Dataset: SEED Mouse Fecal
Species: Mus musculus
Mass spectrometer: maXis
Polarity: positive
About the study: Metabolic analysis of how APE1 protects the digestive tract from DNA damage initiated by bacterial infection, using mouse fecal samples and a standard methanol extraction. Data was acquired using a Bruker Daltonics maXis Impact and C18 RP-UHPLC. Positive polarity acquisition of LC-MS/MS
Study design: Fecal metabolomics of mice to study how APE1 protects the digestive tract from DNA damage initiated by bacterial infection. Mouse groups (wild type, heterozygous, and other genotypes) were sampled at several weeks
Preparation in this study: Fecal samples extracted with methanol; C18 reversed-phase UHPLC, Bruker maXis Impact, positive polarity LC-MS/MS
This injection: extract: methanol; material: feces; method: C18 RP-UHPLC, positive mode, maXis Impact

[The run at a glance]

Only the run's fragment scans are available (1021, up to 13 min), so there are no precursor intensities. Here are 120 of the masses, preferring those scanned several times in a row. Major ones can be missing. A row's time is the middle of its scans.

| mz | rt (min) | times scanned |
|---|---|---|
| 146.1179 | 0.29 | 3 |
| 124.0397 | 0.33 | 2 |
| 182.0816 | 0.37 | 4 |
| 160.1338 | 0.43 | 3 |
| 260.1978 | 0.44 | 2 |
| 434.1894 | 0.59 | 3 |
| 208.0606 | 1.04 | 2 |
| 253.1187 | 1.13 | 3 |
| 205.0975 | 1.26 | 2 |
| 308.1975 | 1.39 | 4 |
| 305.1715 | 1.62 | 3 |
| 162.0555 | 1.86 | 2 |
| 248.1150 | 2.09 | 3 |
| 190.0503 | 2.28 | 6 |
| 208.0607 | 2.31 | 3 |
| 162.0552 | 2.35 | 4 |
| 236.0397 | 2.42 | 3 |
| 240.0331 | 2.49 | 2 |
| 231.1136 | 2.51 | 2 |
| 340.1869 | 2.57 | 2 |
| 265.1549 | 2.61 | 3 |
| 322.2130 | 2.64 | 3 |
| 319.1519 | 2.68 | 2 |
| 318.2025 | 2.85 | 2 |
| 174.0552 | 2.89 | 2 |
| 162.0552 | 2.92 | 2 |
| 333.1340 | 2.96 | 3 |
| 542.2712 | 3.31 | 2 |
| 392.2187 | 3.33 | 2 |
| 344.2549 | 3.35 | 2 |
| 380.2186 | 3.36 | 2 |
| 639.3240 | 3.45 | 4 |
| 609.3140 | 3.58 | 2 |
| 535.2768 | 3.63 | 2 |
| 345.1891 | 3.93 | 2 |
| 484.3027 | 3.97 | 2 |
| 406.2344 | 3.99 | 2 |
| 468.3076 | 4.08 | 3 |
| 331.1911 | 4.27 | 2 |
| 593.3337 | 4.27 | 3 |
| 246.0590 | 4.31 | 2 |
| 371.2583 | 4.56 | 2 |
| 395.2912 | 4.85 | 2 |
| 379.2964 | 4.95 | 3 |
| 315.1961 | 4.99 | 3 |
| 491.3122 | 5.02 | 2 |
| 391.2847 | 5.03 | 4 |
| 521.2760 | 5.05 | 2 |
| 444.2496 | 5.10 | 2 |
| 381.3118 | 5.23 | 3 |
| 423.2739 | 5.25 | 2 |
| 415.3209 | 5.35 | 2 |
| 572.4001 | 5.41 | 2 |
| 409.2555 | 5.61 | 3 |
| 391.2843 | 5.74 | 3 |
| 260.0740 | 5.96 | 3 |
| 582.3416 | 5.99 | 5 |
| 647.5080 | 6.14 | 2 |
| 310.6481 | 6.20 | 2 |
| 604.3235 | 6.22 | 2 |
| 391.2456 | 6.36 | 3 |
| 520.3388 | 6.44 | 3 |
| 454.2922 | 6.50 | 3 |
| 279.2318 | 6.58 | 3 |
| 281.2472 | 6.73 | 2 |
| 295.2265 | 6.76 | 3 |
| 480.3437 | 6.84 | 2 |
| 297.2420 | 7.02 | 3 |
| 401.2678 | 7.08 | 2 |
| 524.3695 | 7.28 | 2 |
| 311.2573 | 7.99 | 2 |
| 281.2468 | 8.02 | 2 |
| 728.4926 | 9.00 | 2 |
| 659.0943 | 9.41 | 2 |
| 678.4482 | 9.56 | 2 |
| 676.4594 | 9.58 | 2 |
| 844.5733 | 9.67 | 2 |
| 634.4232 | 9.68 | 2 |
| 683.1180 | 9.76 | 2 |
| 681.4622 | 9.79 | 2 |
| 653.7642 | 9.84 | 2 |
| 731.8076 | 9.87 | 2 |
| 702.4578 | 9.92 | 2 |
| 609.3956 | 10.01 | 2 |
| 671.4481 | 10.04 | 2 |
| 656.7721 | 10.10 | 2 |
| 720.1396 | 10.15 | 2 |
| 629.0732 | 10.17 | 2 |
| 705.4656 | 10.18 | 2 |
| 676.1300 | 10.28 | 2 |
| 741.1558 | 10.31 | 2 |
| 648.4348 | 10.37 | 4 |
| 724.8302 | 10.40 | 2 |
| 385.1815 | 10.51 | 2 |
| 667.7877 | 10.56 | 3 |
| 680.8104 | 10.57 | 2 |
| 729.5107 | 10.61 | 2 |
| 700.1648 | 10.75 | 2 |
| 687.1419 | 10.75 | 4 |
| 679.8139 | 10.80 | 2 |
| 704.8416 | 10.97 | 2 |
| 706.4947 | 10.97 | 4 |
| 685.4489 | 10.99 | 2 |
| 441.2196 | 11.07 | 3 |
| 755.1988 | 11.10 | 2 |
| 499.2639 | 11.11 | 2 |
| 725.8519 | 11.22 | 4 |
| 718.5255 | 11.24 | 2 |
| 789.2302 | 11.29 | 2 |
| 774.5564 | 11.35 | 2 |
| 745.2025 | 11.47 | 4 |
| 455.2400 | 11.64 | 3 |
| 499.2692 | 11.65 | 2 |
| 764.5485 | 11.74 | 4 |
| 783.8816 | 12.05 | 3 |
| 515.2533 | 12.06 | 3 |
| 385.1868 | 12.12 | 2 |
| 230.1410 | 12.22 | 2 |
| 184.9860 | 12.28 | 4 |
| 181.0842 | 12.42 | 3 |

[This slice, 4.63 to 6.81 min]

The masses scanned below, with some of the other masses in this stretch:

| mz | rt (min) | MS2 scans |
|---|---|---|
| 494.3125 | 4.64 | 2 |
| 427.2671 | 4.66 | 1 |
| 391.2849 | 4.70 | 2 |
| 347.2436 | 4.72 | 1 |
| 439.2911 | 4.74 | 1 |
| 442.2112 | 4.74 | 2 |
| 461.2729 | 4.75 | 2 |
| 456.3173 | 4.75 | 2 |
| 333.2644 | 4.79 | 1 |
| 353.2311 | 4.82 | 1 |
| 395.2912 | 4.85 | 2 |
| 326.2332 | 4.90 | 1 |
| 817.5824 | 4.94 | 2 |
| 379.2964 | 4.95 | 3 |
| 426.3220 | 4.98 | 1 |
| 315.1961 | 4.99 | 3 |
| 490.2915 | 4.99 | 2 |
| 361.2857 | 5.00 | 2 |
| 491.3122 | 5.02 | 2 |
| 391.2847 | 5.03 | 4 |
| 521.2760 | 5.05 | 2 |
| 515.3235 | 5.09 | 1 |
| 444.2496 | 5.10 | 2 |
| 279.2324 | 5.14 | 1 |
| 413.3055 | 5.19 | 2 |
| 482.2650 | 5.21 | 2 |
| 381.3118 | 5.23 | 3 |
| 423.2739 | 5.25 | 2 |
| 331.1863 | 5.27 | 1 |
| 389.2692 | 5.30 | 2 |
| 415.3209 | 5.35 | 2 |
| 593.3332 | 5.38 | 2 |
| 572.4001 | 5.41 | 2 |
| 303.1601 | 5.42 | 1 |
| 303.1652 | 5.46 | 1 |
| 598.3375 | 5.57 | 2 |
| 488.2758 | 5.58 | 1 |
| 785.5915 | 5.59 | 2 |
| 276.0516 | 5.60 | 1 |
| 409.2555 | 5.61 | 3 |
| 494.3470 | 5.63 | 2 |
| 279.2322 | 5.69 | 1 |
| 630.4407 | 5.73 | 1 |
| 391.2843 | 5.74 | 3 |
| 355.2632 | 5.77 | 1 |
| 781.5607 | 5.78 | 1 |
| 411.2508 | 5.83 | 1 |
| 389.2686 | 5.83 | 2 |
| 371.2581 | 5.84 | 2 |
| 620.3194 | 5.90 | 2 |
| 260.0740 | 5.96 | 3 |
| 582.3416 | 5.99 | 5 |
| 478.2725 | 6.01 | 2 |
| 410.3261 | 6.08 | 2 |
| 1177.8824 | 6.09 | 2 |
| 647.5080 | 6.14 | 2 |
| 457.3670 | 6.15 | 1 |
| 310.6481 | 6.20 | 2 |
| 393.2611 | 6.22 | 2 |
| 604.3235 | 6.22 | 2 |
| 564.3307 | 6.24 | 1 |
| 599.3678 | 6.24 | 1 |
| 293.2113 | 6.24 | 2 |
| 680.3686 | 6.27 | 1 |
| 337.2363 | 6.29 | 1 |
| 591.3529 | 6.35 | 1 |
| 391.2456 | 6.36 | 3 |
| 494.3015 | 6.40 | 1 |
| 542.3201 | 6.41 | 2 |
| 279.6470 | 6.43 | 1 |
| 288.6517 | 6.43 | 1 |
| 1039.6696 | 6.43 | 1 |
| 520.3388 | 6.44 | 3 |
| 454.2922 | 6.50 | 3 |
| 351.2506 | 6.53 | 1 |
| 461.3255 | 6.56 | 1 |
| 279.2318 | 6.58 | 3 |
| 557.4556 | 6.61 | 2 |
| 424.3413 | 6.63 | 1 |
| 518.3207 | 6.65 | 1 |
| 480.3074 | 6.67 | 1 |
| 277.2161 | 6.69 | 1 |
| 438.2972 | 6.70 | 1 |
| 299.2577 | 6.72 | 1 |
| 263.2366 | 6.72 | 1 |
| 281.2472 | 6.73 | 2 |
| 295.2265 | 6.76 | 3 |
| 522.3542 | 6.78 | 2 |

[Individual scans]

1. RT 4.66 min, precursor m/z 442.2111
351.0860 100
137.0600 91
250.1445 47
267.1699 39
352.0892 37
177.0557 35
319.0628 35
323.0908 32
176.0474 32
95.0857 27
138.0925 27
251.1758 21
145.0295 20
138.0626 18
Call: Small ions: 138.0925 C8H12NO+, 95.0857 C7H11+.

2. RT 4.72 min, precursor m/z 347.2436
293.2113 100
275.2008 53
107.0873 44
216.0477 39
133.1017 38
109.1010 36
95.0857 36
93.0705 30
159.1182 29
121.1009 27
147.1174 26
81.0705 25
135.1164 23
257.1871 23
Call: Losses from the precursor: 3 H2O to 293.2113. Ion C18H35O6+, likely [M+H]+ of C18H34O6; structure open. This scan alone may not settle the call.
Possible structures for C18H34O6 [M+H]+ (probability):
  Phloionic acid, O=C(O)CCCCCCCC(O)C(O)CCCCCCCC(=O)O, p=0.26
  not listed, p=0.74

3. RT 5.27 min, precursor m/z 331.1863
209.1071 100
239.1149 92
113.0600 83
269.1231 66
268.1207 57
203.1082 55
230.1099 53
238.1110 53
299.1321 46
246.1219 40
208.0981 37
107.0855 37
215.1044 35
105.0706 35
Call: Small ions: 107.0855 C8H11+, 105.0706 C8H9+.

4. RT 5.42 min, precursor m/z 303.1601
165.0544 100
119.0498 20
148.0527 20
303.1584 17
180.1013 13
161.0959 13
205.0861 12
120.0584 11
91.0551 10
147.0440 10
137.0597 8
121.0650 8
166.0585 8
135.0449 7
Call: The ion is C18H23O4+.

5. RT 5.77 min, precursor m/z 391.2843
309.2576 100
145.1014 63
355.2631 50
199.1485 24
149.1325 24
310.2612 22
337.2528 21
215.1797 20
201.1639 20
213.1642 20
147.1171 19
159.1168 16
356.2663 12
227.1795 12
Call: Neutral formula C24H38O4 ([M+H]+); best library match 12-Ketolithocholic acid, SMILES CC(CCC(=O)O)C1CCC2C3CCC4CC(O)CCC4(C)C3CC(=O)C12C. Class: Steroids and steroid derivatives.

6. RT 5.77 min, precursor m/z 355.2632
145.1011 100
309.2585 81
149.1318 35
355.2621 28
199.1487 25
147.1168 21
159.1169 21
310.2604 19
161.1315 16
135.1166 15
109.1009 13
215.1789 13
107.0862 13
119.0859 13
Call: Appears at about the same time as scan 5, and together they fit one molecule, C24H38O4, as [M+H]+ there and [M+H-2H2O]+ here. So this ion is probably C24H35O2+.

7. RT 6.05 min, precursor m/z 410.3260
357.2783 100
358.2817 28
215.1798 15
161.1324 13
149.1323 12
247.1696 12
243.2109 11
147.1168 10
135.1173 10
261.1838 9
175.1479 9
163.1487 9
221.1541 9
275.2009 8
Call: Ion C24H44NO4+, likely [M+NH4]+ of C24H40O4; structure open. Likely class: Steroids and steroid derivatives.

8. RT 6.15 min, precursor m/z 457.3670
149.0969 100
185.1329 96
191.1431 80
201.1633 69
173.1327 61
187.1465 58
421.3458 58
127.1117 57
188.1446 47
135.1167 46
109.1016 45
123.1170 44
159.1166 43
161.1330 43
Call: The ion is C30H49O3+.

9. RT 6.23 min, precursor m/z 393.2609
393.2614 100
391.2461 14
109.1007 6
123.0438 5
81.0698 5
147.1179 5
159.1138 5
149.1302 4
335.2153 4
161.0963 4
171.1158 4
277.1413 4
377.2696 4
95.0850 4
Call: Ion formula probably C21H38NaO5+. This scan alone may not settle the call.

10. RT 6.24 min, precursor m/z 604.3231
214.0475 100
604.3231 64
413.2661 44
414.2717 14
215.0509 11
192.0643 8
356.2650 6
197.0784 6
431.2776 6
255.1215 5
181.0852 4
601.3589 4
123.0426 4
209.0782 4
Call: Ion formula probably C34H47NNaO7+.
Possible structures for C34H47NO7 [M+Na]+ (probability):
  CC(CCC(=O)O)C1CCC2C3C(O)CC4CC(OC(=O)CC5C(=O)Nc6ccccc65)CCC4(C)C3CC(O)C12C (in silico), p=0.23
  not listed, p=0.77

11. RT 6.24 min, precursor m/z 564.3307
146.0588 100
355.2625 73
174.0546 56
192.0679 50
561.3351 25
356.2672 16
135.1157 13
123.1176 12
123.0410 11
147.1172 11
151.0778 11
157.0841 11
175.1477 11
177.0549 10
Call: Ion C34H46NO6+, likely [M+H]+ of C34H45NO6; structure open. Likely class: Steroids and steroid derivatives.
Possible structures for C34H45NO6 [M+H]+ (probability):
  CC(CCC(=O)O)C1CCC2C3C(=O)CC4CC(OC(=O)CC5C(=O)Nc6ccccc65)CCC4(C)C3CCC12C (in silico), p=0.19
  not listed, p=0.81

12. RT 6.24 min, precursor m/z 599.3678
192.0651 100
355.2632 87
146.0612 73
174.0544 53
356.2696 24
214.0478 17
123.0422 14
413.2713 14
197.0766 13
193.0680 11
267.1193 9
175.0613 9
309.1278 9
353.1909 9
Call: Ion C34H51N2O7+, likely [M+NH4]+ of C34H47NO7; structure open. Likely class: Steroids and steroid derivatives. This scan alone may not settle the call.
Possible structures for C34H47NO7 [M+NH4]+ (probability):
  CC(CCC(=O)O)C1CCC2C3C(O)CC4CC(OC(=O)CC5C(=O)Nc6ccccc65)CCC4(C)C3CC(O)C12C (in silico), p=0.13
  not listed, p=0.87

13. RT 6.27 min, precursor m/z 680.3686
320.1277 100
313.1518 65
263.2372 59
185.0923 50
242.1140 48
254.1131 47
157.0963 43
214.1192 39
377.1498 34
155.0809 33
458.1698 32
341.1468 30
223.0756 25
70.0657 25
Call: Small ions: 70.0657 C4H8N+. Commonly read as 70.0657 (proline immonium), though other structures fit.

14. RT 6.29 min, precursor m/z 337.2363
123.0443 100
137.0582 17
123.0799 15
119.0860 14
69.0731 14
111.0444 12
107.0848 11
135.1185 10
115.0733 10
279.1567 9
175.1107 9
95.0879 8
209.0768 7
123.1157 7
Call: Ion C20H33O4+, likely [M+H]+ of C20H32O4; structure open.

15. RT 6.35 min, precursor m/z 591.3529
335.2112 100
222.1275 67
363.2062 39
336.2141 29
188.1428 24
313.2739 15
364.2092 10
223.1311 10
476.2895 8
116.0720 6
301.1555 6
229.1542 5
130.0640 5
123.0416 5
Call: Ion formula probably C34H47N4O5+.

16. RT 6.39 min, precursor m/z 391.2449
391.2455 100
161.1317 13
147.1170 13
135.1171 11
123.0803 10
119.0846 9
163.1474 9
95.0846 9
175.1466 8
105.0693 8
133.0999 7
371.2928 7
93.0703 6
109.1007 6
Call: Small ions: 147.1170 C11H15+, 135.1171 C10H15+, 93.0703 C7H9+.

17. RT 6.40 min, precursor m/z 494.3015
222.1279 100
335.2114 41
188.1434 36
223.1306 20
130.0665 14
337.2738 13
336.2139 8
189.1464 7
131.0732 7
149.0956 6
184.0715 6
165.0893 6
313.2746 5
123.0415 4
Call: Ion C29H40N3O4+, likely [M+H]+ of C29H39N3O4; structure open. Likely class: Carboxylic acids and derivatives.

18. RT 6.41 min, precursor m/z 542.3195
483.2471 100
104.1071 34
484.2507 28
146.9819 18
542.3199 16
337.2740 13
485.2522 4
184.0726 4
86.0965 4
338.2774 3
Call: Ion C26H50NNaO7P+, likely [M+Na]+ of C26H50NO7P; structure open. Likely class: Glycerophospholipids.

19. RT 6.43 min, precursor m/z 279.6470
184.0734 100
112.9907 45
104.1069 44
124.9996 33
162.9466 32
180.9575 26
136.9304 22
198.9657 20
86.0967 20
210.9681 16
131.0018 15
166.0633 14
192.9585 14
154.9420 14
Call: No annotation.

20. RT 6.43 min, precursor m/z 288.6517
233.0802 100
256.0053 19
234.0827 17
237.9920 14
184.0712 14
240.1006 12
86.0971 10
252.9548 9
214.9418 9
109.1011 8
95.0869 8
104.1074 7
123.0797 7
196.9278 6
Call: Small ions: 86.0971 C5H12N+.

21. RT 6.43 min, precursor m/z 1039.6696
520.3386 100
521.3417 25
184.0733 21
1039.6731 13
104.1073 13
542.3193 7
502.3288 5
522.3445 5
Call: Comes out with scan 18, and together they fit one molecule, C26H50NO7P, as [M+Na]+ there and [2M+H]+ here. That would make the ion C52H101N2O14P2+.

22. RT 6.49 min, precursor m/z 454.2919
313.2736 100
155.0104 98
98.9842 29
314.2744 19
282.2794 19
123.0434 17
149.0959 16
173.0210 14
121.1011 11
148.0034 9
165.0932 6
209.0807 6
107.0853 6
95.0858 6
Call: [M+H]+ of LPE 16:0, C21H44NO7P (rule-based lipid annotation).

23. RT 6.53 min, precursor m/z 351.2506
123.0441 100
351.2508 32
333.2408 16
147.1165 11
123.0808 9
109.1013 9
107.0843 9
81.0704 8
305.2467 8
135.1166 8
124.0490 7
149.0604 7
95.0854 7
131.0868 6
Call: Losses from the precursor: H2O to 333.2408. Ion formula probably C21H35O4+. This scan alone may not settle the call.

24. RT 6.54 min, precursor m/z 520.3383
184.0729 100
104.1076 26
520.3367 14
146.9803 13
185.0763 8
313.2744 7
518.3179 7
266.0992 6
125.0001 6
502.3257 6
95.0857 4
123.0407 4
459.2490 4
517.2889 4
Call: Appears at about the same time as scan 18, and together they fit one molecule, C26H50NO7P, as [M+Na]+ there and [M+H]+ here. A weak lead: LPC 18:2, C26H50NO7P, [M+H]+.

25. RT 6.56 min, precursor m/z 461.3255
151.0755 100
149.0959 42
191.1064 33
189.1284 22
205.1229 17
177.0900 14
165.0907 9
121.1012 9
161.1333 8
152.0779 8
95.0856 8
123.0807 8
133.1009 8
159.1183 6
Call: Ion C28H45O5+, likely [M+H]+ of C28H44O5; structure open. Likely class: Prenol lipids. This scan alone may not settle the call.

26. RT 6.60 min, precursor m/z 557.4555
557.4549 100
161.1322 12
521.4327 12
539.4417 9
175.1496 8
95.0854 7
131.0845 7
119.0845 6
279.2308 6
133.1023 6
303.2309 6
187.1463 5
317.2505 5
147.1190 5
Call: Losses from the precursor: 2 H2O to 521.4327. Ion formula probably C36H61O4+. This scan alone may not settle the call.

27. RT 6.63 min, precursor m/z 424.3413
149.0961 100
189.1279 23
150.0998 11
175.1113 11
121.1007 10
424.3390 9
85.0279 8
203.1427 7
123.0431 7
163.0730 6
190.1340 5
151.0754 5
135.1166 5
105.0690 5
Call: Likely the lipid CAR 18:2 (C25H46NO4, [M]+). This scan alone may not settle the call.

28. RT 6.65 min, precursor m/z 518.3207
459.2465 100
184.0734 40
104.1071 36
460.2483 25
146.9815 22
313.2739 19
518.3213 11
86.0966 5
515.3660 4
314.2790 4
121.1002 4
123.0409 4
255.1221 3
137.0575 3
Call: C24H50NO7P, [M+Na]+: LPC 16:0 or an isomer (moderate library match). Compound class: lysophosphatidylcholine.

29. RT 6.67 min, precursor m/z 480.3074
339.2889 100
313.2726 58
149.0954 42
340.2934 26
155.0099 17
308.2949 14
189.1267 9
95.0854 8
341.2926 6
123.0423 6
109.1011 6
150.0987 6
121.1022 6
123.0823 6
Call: Lipid: LPE 18:1 (C23H46NO7P, [M+H]+).

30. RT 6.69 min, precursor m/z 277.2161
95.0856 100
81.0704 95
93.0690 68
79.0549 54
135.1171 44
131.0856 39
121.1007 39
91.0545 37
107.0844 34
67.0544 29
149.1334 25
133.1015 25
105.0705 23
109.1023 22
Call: The ion is C18H29O2+.

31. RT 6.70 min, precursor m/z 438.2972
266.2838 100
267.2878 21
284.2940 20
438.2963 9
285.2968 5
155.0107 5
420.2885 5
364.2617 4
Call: [M+H]+ of C21H44NO6P. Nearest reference: LPE O-16:1; the fit is partial. Compound class: ether lysophosphatidylethanolamine.

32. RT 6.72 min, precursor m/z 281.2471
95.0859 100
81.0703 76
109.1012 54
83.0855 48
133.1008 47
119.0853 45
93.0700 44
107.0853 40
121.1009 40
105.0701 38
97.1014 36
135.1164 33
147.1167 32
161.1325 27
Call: The ion is C18H33O2+. Likely class: Fatty Acyls.

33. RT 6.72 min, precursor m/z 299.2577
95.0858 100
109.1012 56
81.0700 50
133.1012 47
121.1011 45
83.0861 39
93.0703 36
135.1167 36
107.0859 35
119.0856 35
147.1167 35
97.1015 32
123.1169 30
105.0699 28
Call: The ion is C18H35O3+. Likely class: Fatty Acyls.

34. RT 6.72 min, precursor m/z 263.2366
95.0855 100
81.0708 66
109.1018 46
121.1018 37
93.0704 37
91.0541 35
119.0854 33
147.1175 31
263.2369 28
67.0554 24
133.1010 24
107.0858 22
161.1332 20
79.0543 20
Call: The ion is C18H31O+.

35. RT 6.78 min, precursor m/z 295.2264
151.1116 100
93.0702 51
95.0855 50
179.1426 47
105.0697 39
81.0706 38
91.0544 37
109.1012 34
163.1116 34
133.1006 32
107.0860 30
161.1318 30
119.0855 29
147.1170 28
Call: Ion C18H31O3+, likely [M+H]+ of C18H30O3; structure open.

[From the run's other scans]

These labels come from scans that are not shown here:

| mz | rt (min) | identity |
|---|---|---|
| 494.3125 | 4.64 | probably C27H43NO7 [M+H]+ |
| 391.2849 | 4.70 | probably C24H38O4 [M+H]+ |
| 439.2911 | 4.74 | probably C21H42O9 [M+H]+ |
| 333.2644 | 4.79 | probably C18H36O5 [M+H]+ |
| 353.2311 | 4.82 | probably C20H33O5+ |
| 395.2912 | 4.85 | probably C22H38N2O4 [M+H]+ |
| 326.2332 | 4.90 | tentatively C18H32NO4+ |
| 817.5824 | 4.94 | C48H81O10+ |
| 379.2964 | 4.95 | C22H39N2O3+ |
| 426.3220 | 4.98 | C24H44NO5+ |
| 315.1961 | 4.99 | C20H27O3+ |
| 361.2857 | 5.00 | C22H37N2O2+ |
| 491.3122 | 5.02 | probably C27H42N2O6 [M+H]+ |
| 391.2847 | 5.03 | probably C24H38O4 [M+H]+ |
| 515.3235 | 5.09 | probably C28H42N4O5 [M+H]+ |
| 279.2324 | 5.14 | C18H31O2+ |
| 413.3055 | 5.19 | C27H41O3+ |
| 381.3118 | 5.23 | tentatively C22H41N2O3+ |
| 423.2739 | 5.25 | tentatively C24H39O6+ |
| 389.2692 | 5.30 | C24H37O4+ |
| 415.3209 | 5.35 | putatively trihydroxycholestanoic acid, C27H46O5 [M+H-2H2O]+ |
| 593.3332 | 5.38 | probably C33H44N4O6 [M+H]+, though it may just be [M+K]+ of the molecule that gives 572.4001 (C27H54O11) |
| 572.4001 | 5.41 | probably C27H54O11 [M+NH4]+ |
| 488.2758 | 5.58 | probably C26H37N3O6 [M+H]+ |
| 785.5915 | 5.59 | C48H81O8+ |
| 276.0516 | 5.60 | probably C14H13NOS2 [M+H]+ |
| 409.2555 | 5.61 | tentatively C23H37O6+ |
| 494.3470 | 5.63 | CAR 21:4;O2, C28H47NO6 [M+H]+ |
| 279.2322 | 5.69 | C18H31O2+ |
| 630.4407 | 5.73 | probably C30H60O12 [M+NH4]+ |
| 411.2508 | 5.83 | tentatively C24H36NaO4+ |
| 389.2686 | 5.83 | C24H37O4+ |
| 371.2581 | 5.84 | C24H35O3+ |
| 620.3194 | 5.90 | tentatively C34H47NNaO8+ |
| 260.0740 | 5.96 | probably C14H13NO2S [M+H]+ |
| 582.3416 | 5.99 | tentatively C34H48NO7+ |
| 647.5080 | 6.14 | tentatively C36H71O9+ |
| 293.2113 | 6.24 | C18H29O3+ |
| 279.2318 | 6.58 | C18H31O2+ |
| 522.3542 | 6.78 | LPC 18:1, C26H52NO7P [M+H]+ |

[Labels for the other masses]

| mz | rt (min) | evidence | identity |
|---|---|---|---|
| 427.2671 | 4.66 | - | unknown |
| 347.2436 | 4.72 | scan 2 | probably C18H34O6 [M+H]+ |
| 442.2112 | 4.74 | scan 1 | unknown |
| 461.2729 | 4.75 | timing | probably [M+Na]+ of the molecule that gives 439.2911 (C21H42O9) |
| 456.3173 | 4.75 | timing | probably [M+NH4]+ of the molecule that gives 439.2911 (C21H42O9) |
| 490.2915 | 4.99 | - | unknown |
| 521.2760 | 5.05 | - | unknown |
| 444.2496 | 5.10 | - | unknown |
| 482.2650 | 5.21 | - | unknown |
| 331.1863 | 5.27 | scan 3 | unknown |
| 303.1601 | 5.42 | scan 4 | C18H23O4+ |
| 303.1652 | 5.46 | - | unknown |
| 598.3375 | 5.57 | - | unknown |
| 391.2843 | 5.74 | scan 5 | putatively 12-Ketolithocholic acid, C24H38O4 [M+H]+ |
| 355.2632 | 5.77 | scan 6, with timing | probably [M+H-2H2O]+ of the molecule that gives 391.2843 (putatively 12-Ketolithocholic acid) |
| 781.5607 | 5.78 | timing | probably [2M+H]+ of the molecule that gives 391.2843 (putatively 12-Ketolithocholic acid) |
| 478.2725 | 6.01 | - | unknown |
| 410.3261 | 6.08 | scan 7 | probably C24H40O4 [M+NH4]+ |
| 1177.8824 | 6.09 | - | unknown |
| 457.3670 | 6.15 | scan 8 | C30H49O3+ |
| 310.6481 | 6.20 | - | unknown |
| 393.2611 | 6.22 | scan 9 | tentatively C21H38NaO5+ |
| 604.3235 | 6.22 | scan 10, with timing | probably [M+Na]+ of the molecule that gives 599.3678 (C34H47NO7) |
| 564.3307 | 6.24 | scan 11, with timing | probably [M+H-H2O]+ of the molecule that gives 599.3678 (C34H47NO7) |
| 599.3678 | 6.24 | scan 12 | probably C34H47NO7 [M+NH4]+ |
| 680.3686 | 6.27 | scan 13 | unknown |
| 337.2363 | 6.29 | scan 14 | probably C20H32O4 [M+H]+ |
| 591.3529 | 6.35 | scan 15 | tentatively C34H47N4O5+ |
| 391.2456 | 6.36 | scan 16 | unknown |
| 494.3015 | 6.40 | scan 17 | probably C29H39N3O4 [M+H]+ |
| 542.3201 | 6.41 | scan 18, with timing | probably [M+Na]+ of the molecule that gives 520.3388 (tentatively LPC 18:2) |
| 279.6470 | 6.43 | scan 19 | unknown |
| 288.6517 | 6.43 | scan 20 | unknown |
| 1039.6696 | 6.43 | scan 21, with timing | probably [2M+H]+ of the molecule that gives 520.3388 (tentatively LPC 18:2) |
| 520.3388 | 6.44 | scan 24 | tentatively LPC 18:2, C26H50NO7P [M+H]+ |
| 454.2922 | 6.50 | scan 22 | LPE 16:0, C21H44NO7P [M+H]+ |
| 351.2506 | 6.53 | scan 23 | tentatively C21H35O4+ |
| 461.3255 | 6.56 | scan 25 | probably C28H44O5 [M+H]+ |
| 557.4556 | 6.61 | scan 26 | tentatively C36H61O4+ |
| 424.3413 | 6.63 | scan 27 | likely CAR 18:2, C25H46NO4 [M]+ |
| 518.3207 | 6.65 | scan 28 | tentatively LPC 16:0 or an isomer, C24H50NO7P [M+Na]+ |
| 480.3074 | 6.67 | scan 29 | LPE 18:1, C23H46NO7P [M+H]+ |
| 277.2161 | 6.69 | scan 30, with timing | probably [M+H-H2O]+ of the molecule that gives 295.2265 (C18H30O3) |
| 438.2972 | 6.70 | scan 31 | tentatively LPE O-16:1 or an isomer, C21H44NO6P [M+H]+ |
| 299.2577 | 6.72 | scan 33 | C18H35O3+ |
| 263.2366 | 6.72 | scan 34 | C18H31O+ |
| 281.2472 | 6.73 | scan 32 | C18H33O2+ |
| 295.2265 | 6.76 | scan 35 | probably C18H30O3 [M+H]+ |

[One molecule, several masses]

- At 4.74 min, 3 masses probably come from one molecule, C21H42O9: 439.2911 [M+H]+, 461.2729 [M+Na]+ and 456.3173 [M+NH4]+.
- At 5.74 min, 3 masses probably come from one molecule, putatively 12-Ketolithocholic acid (C24H38O4): 391.2843 [M+H]+, 355.2632 [M+H-2H2O]+ and 781.5607 [2M+H]+.
- At 6.24 min, 3 masses probably come from one molecule, C34H47NO7: 599.3678 [M+NH4]+, 604.3235 [M+Na]+ and 564.3307 [M+H-H2O]+.
- At 6.44 min, 3 masses probably come from one molecule, tentatively LPC 18:2 (C26H50NO7P): 520.3388 [M+H]+, 542.3201 [M+Na]+ and 1039.6696 [2M+H]+.
- At 6.76 min, 2 masses probably come from one molecule, C18H30O3: 295.2265 [M+H]+ and 277.2161 [M+H-H2O]+.